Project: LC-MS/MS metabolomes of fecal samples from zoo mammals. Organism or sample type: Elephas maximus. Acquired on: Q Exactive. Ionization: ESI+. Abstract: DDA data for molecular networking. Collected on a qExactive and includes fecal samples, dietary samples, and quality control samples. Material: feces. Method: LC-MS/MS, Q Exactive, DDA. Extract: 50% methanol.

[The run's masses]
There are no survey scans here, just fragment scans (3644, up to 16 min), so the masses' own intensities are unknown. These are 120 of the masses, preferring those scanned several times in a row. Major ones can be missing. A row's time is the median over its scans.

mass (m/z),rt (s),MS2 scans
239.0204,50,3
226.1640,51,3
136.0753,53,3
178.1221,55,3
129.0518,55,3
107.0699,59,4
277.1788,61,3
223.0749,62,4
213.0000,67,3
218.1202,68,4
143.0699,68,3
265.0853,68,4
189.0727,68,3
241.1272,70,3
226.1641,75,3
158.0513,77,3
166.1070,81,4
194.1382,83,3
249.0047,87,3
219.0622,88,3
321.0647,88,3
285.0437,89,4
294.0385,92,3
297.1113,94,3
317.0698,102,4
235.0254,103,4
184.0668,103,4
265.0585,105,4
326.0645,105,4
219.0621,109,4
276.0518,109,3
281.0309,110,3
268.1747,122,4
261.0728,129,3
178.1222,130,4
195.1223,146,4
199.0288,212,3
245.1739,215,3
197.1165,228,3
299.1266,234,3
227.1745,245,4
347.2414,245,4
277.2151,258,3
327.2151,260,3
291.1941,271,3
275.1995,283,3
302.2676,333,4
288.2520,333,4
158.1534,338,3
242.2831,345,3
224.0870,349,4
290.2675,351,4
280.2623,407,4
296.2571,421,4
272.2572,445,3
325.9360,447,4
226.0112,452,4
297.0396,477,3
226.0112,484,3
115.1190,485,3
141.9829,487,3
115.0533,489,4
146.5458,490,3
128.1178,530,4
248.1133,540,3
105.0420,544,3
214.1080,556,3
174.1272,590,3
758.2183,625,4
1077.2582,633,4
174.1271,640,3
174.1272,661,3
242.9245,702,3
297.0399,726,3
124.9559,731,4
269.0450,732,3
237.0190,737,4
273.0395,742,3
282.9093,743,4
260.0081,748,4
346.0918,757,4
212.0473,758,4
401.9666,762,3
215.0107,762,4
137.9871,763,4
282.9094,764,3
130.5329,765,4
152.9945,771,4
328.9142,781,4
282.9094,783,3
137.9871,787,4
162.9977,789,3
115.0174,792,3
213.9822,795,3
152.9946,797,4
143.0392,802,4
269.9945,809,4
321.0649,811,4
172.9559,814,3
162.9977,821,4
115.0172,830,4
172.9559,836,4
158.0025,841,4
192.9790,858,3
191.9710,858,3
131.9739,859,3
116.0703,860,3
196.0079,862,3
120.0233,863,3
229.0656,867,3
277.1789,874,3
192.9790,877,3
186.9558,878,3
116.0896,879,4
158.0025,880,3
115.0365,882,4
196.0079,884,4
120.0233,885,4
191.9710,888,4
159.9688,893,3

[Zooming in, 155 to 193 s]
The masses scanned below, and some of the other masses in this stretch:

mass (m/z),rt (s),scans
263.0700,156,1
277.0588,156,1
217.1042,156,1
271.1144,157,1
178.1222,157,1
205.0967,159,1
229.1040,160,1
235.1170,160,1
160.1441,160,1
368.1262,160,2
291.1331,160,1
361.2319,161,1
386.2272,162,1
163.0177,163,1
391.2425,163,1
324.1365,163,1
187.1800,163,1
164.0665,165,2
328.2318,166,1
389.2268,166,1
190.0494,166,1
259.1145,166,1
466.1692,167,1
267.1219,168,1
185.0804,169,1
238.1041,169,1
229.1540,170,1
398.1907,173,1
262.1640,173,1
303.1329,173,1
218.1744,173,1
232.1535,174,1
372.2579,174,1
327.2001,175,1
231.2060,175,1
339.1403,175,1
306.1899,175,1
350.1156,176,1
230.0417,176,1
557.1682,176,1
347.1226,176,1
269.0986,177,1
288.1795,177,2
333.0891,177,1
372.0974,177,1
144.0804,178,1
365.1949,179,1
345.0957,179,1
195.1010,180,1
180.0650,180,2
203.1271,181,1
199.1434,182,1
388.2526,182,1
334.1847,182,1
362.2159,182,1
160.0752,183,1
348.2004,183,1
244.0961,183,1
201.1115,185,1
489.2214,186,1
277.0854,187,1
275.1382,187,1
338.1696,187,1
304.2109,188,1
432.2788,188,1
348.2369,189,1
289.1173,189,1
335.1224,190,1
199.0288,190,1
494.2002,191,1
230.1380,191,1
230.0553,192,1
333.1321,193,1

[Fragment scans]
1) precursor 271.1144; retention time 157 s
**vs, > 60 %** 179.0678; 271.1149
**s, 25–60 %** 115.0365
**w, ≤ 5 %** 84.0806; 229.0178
Likely formula C11H20O6 ([M+Na]+, ion C11H20NaO6+).
Assigned peaks: 115.0365: C3H8NaO3+; 179.0678: C8H12NaO3+; 271.1149: precursor

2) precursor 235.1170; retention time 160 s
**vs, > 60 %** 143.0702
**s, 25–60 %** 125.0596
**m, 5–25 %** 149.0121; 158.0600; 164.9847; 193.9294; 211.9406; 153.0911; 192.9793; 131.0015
Likely formula C10H18O6 ([M+H]+, ion C10H19O6+).
Assigned peaks: 125.0596: C7H9O2+; 143.0702: C7H11O3+; 153.0911: C9H13O2+

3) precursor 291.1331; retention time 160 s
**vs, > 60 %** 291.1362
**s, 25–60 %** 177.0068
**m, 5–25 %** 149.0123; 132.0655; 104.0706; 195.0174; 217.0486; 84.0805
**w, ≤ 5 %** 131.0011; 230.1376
By mass alone: 132.0655 C5H10NO3+, 104.0706 C4H10NO2+, 84.0805 C5H10N+. Often a marker: 84.0805 (lysine or pipecolate immonium); isomers are possible.

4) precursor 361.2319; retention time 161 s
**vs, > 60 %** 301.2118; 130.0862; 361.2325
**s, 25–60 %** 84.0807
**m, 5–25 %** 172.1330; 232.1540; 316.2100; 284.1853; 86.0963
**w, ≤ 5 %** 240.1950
Likely formula C17H32N2O6 ([M+H]+, ion C17H33N2O6+). Likely class: Carboxylic acids and derivatives.
Assigned peaks: 84.0807: C5H10N+; 86.0963: C5H12N+; 130.0862: C6H12NO2+; 172.1330: C9H18NO2+; 232.1540: C11H22NO4+; 240.1950: C14H26NO2+; 284.1853: C15H26NO4+; 301.2118: C15H29N2O4+; 361.2325: precursor

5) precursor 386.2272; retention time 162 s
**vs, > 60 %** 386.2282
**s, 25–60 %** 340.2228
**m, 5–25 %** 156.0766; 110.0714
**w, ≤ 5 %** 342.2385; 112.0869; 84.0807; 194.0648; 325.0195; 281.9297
Tentative composition C18H32N3O6+. Likely class: Carboxylic acids and derivatives.
Assigned peaks: 84.0807: C5H10N+; 110.0714: C5H8N3+; 112.0869: C5H10N3+; 156.0766: C6H10N3O2+; 340.2228: C17H30N3O4+; 342.2385: C17H32N3O4+; 386.2282: precursor

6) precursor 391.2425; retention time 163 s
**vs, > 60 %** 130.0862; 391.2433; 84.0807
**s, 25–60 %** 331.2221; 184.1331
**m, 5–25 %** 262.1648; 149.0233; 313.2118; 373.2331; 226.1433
Likely formula C18H34N2O7 ([M+H]+, ion C18H35N2O7+). Likely class: Carboxylic acids and derivatives.
Assigned peaks: 84.0807: C5H10N+; 130.0862: C6H12NO2+; 149.0233: C8H5O3+; 184.1331: C10H18NO2+; 226.1433: C12H20NO3+; 262.1648: C12H24NO5+; 313.2118: C16H29N2O4+; 331.2221: C16H31N2O5+; 373.2331: C18H33N2O6+; 391.2433: precursor

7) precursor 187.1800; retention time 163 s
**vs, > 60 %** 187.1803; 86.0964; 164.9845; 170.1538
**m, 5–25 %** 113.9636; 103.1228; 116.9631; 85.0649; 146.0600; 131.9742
Likely formula C10H22N2O ([M+H]+, ion C10H23N2O+). Likely class: Carboximidic acids and derivatives.
Assigned peaks: 85.0649: C5H9O+; 86.0964: C5H12N+; 103.1228: C5H15N2+; 170.1538: C10H20NO+; 187.1803: precursor

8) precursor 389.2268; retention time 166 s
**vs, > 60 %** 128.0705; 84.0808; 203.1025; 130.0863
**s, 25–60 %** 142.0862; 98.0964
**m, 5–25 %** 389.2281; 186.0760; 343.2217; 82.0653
Likely formula C18H32N2O7 ([M+H]+, ion C18H33N2O7+). Likely class: Carboxylic acids and derivatives.
Assigned peaks: 82.0653: C5H8N+; 84.0808: C5H10N+; 98.0964: C6H12N+; 128.0705: C6H10NO2+; 130.0863: C6H12NO2+; 142.0862: C7H12NO2+; 186.0760: C8H12NO4+; 203.1025: C8H15N2O4+; 343.2217: C17H31N2O5+; 389.2281: precursor

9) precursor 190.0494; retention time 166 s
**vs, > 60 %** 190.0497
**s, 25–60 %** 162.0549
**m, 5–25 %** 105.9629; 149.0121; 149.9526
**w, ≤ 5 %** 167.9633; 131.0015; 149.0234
Likely formula C10H7NO3 ([M+H]+, ion C10H8NO3+).
Assigned peaks: 149.0234: C8H5O3+; 162.0549: C9H8NO2+; 190.0497: precursor

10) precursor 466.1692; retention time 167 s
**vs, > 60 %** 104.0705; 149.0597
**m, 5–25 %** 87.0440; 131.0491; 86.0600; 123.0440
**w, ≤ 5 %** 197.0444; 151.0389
The ion is best explained as C22H28NO10+.
Assigned peaks: 87.0440: C4H7O2+; 123.0440: C7H7O2+; 131.0491: C9H7O+; 149.0597: C9H9O2+; 151.0389: C8H7O3+; 197.0444: C9H9O5+

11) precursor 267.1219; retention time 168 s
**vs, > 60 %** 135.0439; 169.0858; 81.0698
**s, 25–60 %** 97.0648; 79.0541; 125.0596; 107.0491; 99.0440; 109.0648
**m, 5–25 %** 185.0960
Ion formula C14H19O5+; adduct and structure open.
Assigned peaks: 79.0541: C6H7+; 81.0698: C6H9+; 97.0648: C6H9O+; 99.0440: C5H7O2+; 107.0491: C7H7O+; 109.0648: C7H9O+; 125.0596: C7H9O2+; 135.0439: C8H7O2+; 169.0858: C9H13O3+; 185.0960: C13H13O+

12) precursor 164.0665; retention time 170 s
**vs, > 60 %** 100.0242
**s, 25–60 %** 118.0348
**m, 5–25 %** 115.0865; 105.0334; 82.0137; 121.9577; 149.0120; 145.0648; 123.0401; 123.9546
No confident match or formula.

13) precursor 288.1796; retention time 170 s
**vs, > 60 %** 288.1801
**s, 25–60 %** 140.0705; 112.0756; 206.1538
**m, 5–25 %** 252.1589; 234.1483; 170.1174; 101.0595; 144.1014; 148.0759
Likely formula C14H25NO5 ([M+H]+, ion C14H26NO5+).
Assigned peaks: 101.0595: C5H9O2+; 112.0756: C6H10NO+; 140.0705: C7H10NO2+; 144.1014: C7H14NO2+; 148.0759: C9H10NO+; 170.1174: C9H16NO2+; 206.1538: C13H20NO+; 234.1483: C14H20NO2+; 252.1589: C14H22NO3+; 288.1801: precursor

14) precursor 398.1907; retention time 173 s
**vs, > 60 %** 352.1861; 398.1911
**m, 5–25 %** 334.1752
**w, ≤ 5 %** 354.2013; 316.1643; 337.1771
Tentative composition C18H28N3O7+.
Assigned peaks: 334.1752: C17H24N3O4+; 352.1861: C17H26N3O5+; 354.2013: C17H28N3O5+; 398.1911: precursor

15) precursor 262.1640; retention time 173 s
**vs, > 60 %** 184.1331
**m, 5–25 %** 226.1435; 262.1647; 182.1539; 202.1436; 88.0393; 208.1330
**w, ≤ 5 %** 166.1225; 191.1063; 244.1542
Ion formula C12H24NO5+; adduct and structure open.
Assigned peaks: 88.0393: C3H6NO2+; 166.1225: C10H16NO+; 182.1539: C11H20NO+; 184.1331: C10H18NO2+; 191.1063: C12H15O2+; 202.1436: C10H20NO3+; 208.1330: C12H18NO2+; 226.1435: C12H20NO3+; 244.1542: C12H22NO4+; 262.1647: precursor

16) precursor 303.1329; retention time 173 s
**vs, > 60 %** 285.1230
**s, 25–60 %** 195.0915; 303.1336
Ion formula C16H19N2O4+; adduct and structure open.
Candidates for C16H18N2O4 [M+H]+, with the chance of each: Aspergillspin B, OCC(O)C(O)CC(O)c1nccc2c1[nH]c1ccccc12: 39%; something else: 61%
Assigned peaks: 195.0915: C13H11N2+; 285.1230: C16H17N2O3+; 303.1336: precursor

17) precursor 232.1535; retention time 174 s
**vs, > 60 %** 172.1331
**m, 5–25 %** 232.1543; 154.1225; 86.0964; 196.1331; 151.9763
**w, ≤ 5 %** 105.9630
Ion formula C11H22NO4+; adduct and structure open.
Assigned peaks: 86.0964: C5H12N+; 154.1225: C9H16NO+; 172.1331: C9H18NO2+; 196.1331: C11H18NO2+; 232.1543: precursor

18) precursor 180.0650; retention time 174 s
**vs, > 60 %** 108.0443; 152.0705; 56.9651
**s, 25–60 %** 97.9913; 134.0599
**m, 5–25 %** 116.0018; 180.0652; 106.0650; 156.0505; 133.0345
Ion formula C9H10NO3+; adduct and structure open.
Assigned peaks: 106.0650: C7H8N+; 108.0443: C6H6NO+; 134.0599: C8H8NO+; 152.0705: C8H10NO2+; 180.0652: precursor

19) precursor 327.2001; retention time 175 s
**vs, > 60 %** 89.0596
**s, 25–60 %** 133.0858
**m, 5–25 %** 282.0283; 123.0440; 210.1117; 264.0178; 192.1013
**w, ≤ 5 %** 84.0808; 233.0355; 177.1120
C14H30O8, seen as [M+H]+; assigned to heptaethylene glycol, OCCOCCOCCOCCOCCOCCOCCO. Likely class: Organooxygen compounds. A better scan would help confirm this.
Candidates for C14H30O8 [M+H]+, with the chance of each: heptaethylene glycol, OCCOCCOCCOCCOCCOCCOCCO: 92%; something else: 8%
Assigned peaks: 89.0596: C4H9O2+; 123.0440: C7H7O2+; 133.0858: C6H13O3+; 177.1120: C8H17O4+

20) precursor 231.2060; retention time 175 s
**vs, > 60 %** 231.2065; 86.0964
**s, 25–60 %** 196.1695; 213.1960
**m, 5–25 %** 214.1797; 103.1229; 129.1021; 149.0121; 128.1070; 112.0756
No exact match. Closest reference: 3-hydroxydecanoyl cadaverine, CCCCCCCC(O)CC(=O)NCCCCCN ([M+H]+ 273.2537), shifted by -42.0470 (-C3H6). Likely C12H26N2O2, observed as [M+H]+. Suggests C3H6 fewer (shorter chain). Treat the relationship as a lead only.
Assigned peaks: 86.0964: C5H12N+; 103.1229: C5H15N2+; 112.0756: C6H10NO+; 128.1070: C7H14NO+; 129.1021: C6H13N2O+; 196.1695: C12H22NO+; 213.1960: C12H25N2O+; 214.1797: C12H24NO2+; 231.2065: precursor

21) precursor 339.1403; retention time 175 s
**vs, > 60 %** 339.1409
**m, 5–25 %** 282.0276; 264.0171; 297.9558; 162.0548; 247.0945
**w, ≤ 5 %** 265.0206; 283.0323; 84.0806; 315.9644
By mass alone: 84.0806 C5H10N+.

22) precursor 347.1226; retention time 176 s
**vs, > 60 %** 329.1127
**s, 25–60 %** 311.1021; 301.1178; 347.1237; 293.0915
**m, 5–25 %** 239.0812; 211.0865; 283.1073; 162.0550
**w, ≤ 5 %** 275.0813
Likely formula C17H18N2O6 ([M+H]+, ion C17H19N2O6+). Likely class: Harmala alkaloids.
Candidates for C17H18N2O6 [M+H]+, with the chance of each: O=C(O)c1cc2c([nH]c3ccccc32)c(C(O)CC(O)C(O)CO)n1 (in silico): 13%; O=C(O)C(O)CC(O)C(O)C(O)c1nccc2c1[nH]c1ccccc12 (in silico): 4%; something else: 83%
Assigned peaks: 162.0550: C9H8NO2+; 211.0865: C13H11N2O+; 239.0812: C14H11N2O2+; 275.0813: C17H11N2O2+; 283.1073: C16H15N2O3+; 293.0915: C17H13N2O3+; 301.1178: C16H17N2O4+; 311.1021: C17H15N2O4+; 329.1127: C17H17N2O5+; 347.1237: precursor

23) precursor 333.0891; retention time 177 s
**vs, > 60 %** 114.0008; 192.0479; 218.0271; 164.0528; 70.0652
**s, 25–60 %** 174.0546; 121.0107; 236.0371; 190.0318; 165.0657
Likely formula C16H16N2O4S ([M+H]+, ion C16H17N2O4S+).
Candidates for C16H18N2O5S [M+H-H2O]+, with the chance of each: CC1(C)SC2C(NC(=O)C(O)c3ccccc3)C(=O)N2C1C(=O)O: 11%; something else: 89%
Assigned peaks: 70.0652: C4H8N+; 114.0008: C4H4NOS+; 121.0107: C7H5S+; 164.0528: C9H10NS+; 165.0657: C8H9N2O2+; 174.0546: C10H8NO2+; 190.0318: C10H8NOS+; 192.0479: C10H10NOS+; 218.0271: C11H8NO2S+; 236.0371: C11H10NO3S+

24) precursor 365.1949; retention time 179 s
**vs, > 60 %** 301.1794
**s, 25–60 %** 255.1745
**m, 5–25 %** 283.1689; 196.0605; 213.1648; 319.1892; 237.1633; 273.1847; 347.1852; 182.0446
Likely formula C20H28O6 ([M+H]+, ion C20H29O6+).
Candidates for C20H28O6 [M+H]+, with the chance of each: C=C1CC23CC1(O)CC(O)C2C1(C)CCCC(C)(C(=O)O)C1C3C(=O)O: 8%; C=C1CC23CC1(O)CCC2C1(C)CC(O)CC(C)(C(=O)O)C1C3C(=O)O: 7%; C=C1CC2(C=O)CC1(O)CCC2C1(C)CCCC(C)(C(=O)O)C1C(=O)O: 3%; something else: 82%
Assigned peaks: 237.1633: C18H21+; 255.1745: C18H23O+; 273.1847: C18H25O2+; 283.1689: C19H23O2+; 301.1794: C19H25O3+; 347.1852: C20H27O5+

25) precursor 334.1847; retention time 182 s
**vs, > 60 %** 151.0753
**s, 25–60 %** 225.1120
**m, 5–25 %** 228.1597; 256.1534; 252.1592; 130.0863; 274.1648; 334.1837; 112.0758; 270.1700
Tentative composition C15H28NO7+.
Assigned peaks: 112.0758: C6H10NO+; 130.0863: C6H12NO2+; 151.0753: C9H11O2+; 225.1120: C12H17O4+; 228.1597: C12H22NO3+; 252.1592: C14H22NO3+; 256.1534: C13H22NO4+; 270.1700: C14H24NO4+; 274.1648: C13H24NO5+; 334.1837: precursor

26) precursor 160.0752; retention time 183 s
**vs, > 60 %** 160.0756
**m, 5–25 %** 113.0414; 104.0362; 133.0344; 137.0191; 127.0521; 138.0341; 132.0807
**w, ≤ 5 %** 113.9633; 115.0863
Tentative composition C10H10NO+. A better scan would help confirm this.

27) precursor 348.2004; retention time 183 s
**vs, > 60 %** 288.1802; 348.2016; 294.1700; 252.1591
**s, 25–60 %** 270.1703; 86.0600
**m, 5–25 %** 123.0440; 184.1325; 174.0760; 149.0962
Tentative composition C16H30NO7+.
Assigned peaks: 86.0600: C4H8NO+; 123.0440: C7H7O2+; 149.0962: C10H13O+; 174.0760: C7H12NO4+; 184.1325: C10H18NO2+; 252.1591: C14H22NO3+; 270.1703: C14H24NO4+; 288.1802: C14H26NO5+; 294.1700: C16H24NO4+; 348.2016: precursor

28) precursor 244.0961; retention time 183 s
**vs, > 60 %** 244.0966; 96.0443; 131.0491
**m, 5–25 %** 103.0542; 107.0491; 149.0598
Ion formula C14H14NO3+; adduct and structure open. Likely class: Phenylpropanoic acids.
Assigned peaks: 96.0443: C5H6NO+; 103.0542: C8H7+; 107.0491: C7H7O+; 131.0491: C9H7O+; 149.0598: C9H9O2+; 244.0966: precursor

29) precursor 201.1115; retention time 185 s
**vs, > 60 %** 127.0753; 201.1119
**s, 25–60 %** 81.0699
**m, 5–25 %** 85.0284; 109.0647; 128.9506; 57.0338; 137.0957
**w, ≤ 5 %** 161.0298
Ion formula C10H17O4+; adduct and structure open.
Assigned peaks: 57.0338: C3H5O+; 81.0699: C6H9+; 85.0284: C4H5O2+; 109.0647: C7H9O+; 127.0753: C7H11O2+; 137.0957: C9H13O+; 201.1119: precursor

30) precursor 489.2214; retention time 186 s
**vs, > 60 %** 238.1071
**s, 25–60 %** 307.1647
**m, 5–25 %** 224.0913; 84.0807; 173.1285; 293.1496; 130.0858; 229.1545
Formula candidates: C25H33N2O8+ 0.79. Under C25H33N2O8+: assigned ions: 307.1647 C16H23N2O4+, 293.1496 C15H21N2O4+, 238.1071 C12H16NO4+, 229.1545 C11H21N2O3+, 224.0913 C11H14NO4+, 173.1285 C8H17N2O2+, 130.0858 C6H12NO2+, 84.0807 C5H10N+.

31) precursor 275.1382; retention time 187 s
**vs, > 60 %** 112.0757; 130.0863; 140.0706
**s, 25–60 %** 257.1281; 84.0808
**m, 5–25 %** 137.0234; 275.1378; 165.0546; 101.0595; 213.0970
Likely formula C15H18N2O3 ([M+H]+, ion C15H19N2O3+).
Candidates for C15H18N2O3 [M+H]+, with the chance of each: O=C(O)CCCCNCC(=O)c1c[nH]c2ccccc12 (in silico): 10%; something else: 90%
Assigned peaks: 84.0808: C5H10N+; 101.0595: C5H9O2+; 112.0757: C6H10NO+; 130.0863: C6H12NO2+; 137.0234: C7H5O3+; 140.0706: C7H10NO2+; 165.0546: C9H9O3+; 257.1281: C15H17N2O2+; 275.1378: precursor

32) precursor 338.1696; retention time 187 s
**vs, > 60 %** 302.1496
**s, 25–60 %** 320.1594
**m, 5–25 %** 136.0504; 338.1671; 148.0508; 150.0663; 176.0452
Ion formula C16H24N3O5+; adduct and structure open.
Assigned peaks: 136.0504: C6H6N3O+; 148.0508: C7H6N3O+; 150.0663: C7H8N3O+; 176.0452: C8H6N3O2+; 302.1496: C16H20N3O3+; 320.1594: C16H22N3O4+; 338.1671: precursor

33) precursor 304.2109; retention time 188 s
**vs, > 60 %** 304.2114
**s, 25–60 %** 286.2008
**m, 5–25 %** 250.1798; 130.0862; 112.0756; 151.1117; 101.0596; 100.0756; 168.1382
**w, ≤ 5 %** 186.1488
Likely formula C15H29NO5 ([M+H]+, ion C15H30NO5+).
Assigned peaks: 100.0756: C5H10NO+; 101.0596: C5H9O2+; 112.0756: C6H10NO+; 130.0862: C6H12NO2+; 151.1117: C10H15O+; 168.1382: C10H18NO+; 186.1488: C10H20NO2+; 250.1798: C15H24NO2+; 286.2008: C15H28NO4+; 304.2114: precursor

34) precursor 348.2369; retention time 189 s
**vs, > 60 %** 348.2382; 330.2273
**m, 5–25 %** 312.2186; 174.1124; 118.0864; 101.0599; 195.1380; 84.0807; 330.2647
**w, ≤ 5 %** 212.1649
Likely formula C17H33NO6 ([M+H]+, ion C17H34NO6+).
Assigned peaks: 84.0807: C5H10N+; 101.0599: C5H9O2+; 118.0864: C5H12NO2+; 174.1124: C8H16NO3+; 212.1649: C12H22NO2+; 330.2273: C17H32NO5+; 348.2382: precursor

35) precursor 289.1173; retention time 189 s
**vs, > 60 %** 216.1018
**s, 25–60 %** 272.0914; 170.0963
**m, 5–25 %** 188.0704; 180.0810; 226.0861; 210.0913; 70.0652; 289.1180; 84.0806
Ion formula C15H17N2O4+; adduct and structure open.
Assigned peaks: 70.0652: C4H8N+; 84.0806: C5H10N+; 170.0963: C12H12N+; 180.0810: C13H10N+; 188.0704: C11H10NO2+; 210.0913: C14H12NO+; 216.1018: C13H14NO2+; 226.0861: C14H12NO2+; 272.0914: C15H14NO4+; 289.1180: precursor

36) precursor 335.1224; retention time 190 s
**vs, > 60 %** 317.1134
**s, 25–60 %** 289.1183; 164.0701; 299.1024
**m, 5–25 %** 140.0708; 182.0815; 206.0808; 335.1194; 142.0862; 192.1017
Likely formula C16H18N2O6 ([M+H]+, ion C16H19N2O6+).
Assigned peaks: 140.0708: C7H10NO2+; 142.0862: C7H12NO2+; 164.0701: C9H10NO2+; 182.0815: C9H12NO3+; 192.1017: C11H14NO2+; 206.0808: C11H12NO3+; 289.1183: C15H17N2O4+; 299.1024: C16H15N2O4+; 317.1134: C16H17N2O5+

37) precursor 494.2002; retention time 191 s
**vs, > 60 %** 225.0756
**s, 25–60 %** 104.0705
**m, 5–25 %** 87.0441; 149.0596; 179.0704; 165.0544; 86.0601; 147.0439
Tentative composition C24H32NO10+.
Assigned peaks: 87.0441: C4H7O2+; 147.0439: C9H7O2+; 149.0596: C9H9O2+; 165.0544: C9H9O3+; 179.0704: C10H11O3+; 225.0756: C11H13O5+

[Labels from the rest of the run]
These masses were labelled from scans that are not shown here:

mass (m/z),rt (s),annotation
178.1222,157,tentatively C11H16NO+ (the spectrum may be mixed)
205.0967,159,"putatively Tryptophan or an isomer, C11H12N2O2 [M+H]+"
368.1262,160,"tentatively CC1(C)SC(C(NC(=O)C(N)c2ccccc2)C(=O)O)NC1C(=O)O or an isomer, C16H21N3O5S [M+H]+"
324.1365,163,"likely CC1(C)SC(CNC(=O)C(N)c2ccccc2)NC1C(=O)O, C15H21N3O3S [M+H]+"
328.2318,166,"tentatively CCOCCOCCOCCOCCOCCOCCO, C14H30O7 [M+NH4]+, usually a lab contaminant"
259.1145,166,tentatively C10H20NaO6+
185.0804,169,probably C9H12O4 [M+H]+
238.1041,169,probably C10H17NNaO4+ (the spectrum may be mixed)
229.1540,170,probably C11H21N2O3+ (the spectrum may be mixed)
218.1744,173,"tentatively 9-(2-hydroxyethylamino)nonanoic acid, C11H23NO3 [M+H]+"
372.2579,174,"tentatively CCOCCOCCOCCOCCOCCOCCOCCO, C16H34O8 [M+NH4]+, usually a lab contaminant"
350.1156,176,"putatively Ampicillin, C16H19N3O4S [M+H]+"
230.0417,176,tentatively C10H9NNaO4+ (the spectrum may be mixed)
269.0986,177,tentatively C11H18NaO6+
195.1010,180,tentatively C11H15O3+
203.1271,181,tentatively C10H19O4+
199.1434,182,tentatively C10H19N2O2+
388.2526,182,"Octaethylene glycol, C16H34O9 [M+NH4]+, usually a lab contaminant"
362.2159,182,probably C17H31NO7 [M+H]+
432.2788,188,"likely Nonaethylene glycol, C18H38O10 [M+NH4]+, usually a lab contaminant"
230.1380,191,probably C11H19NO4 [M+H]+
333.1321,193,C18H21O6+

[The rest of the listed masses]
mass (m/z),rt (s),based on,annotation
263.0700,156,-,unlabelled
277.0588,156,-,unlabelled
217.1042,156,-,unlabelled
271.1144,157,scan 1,probably C11H20O6 [M+Na]+
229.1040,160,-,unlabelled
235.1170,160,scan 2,probably C10H18O6 [M+H]+
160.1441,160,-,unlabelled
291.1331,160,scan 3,unlabelled
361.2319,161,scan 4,probably C17H32N2O6 [M+H]+
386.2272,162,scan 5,tentatively C18H32N3O6+
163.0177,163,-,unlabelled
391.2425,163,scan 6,probably C18H34N2O7 [M+H]+
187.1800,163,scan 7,probably C10H22N2O [M+H]+
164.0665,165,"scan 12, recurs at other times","unlabelled (perhaps background, or a peak's tail)"
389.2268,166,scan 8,probably C18H32N2O7 [M+H]+
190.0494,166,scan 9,probably C10H7NO3 [M+H]+
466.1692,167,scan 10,C22H28NO10+
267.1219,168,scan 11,C14H19O5+
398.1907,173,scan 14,tentatively C18H28N3O7+
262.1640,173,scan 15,C12H24NO5+
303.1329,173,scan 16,C16H19N2O4+
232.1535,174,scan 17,C11H22NO4+
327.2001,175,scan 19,"likely heptaethylene glycol, C14H30O8 [M+H]+, usually a lab contaminant"
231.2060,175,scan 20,probably C12H26N2O2 [M+H]+
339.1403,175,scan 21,unlabelled
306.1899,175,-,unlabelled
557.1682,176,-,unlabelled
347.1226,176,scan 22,probably C17H18N2O6 [M+H]+
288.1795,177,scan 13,probably C14H25NO5 [M+H]+
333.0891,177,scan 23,probably C16H16N2O4S [M+H]+
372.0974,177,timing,probably [M+Na]+ of the molecule that gives 350.1156 (putatively Ampicillin)
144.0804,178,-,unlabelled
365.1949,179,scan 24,probably C20H28O6 [M+H]+
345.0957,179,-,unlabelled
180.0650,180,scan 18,C9H10NO3+
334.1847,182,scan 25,tentatively C15H28NO7+
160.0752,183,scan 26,tentatively C10H10NO+
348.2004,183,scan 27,tentatively C16H30NO7+
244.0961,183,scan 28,C14H14NO3+
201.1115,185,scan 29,C10H17O4+
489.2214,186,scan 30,unlabelled
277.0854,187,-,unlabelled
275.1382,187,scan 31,probably C15H18N2O3 [M+H]+
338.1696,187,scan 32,C16H24N3O5+
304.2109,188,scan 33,probably C15H29NO5 [M+H]+
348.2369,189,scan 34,probably C17H33NO6 [M+H]+
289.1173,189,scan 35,C15H17N2O4+
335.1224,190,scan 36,probably C16H18N2O6 [M+H]+
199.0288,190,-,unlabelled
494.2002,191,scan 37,tentatively C24H32NO10+
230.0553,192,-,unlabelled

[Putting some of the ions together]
- At 176 s, 2 masses probably come from one molecule, putatively Ampicillin (C16H19N3O4S): 350.1156 [M+H]+ and 372.0974 [M+Na]+.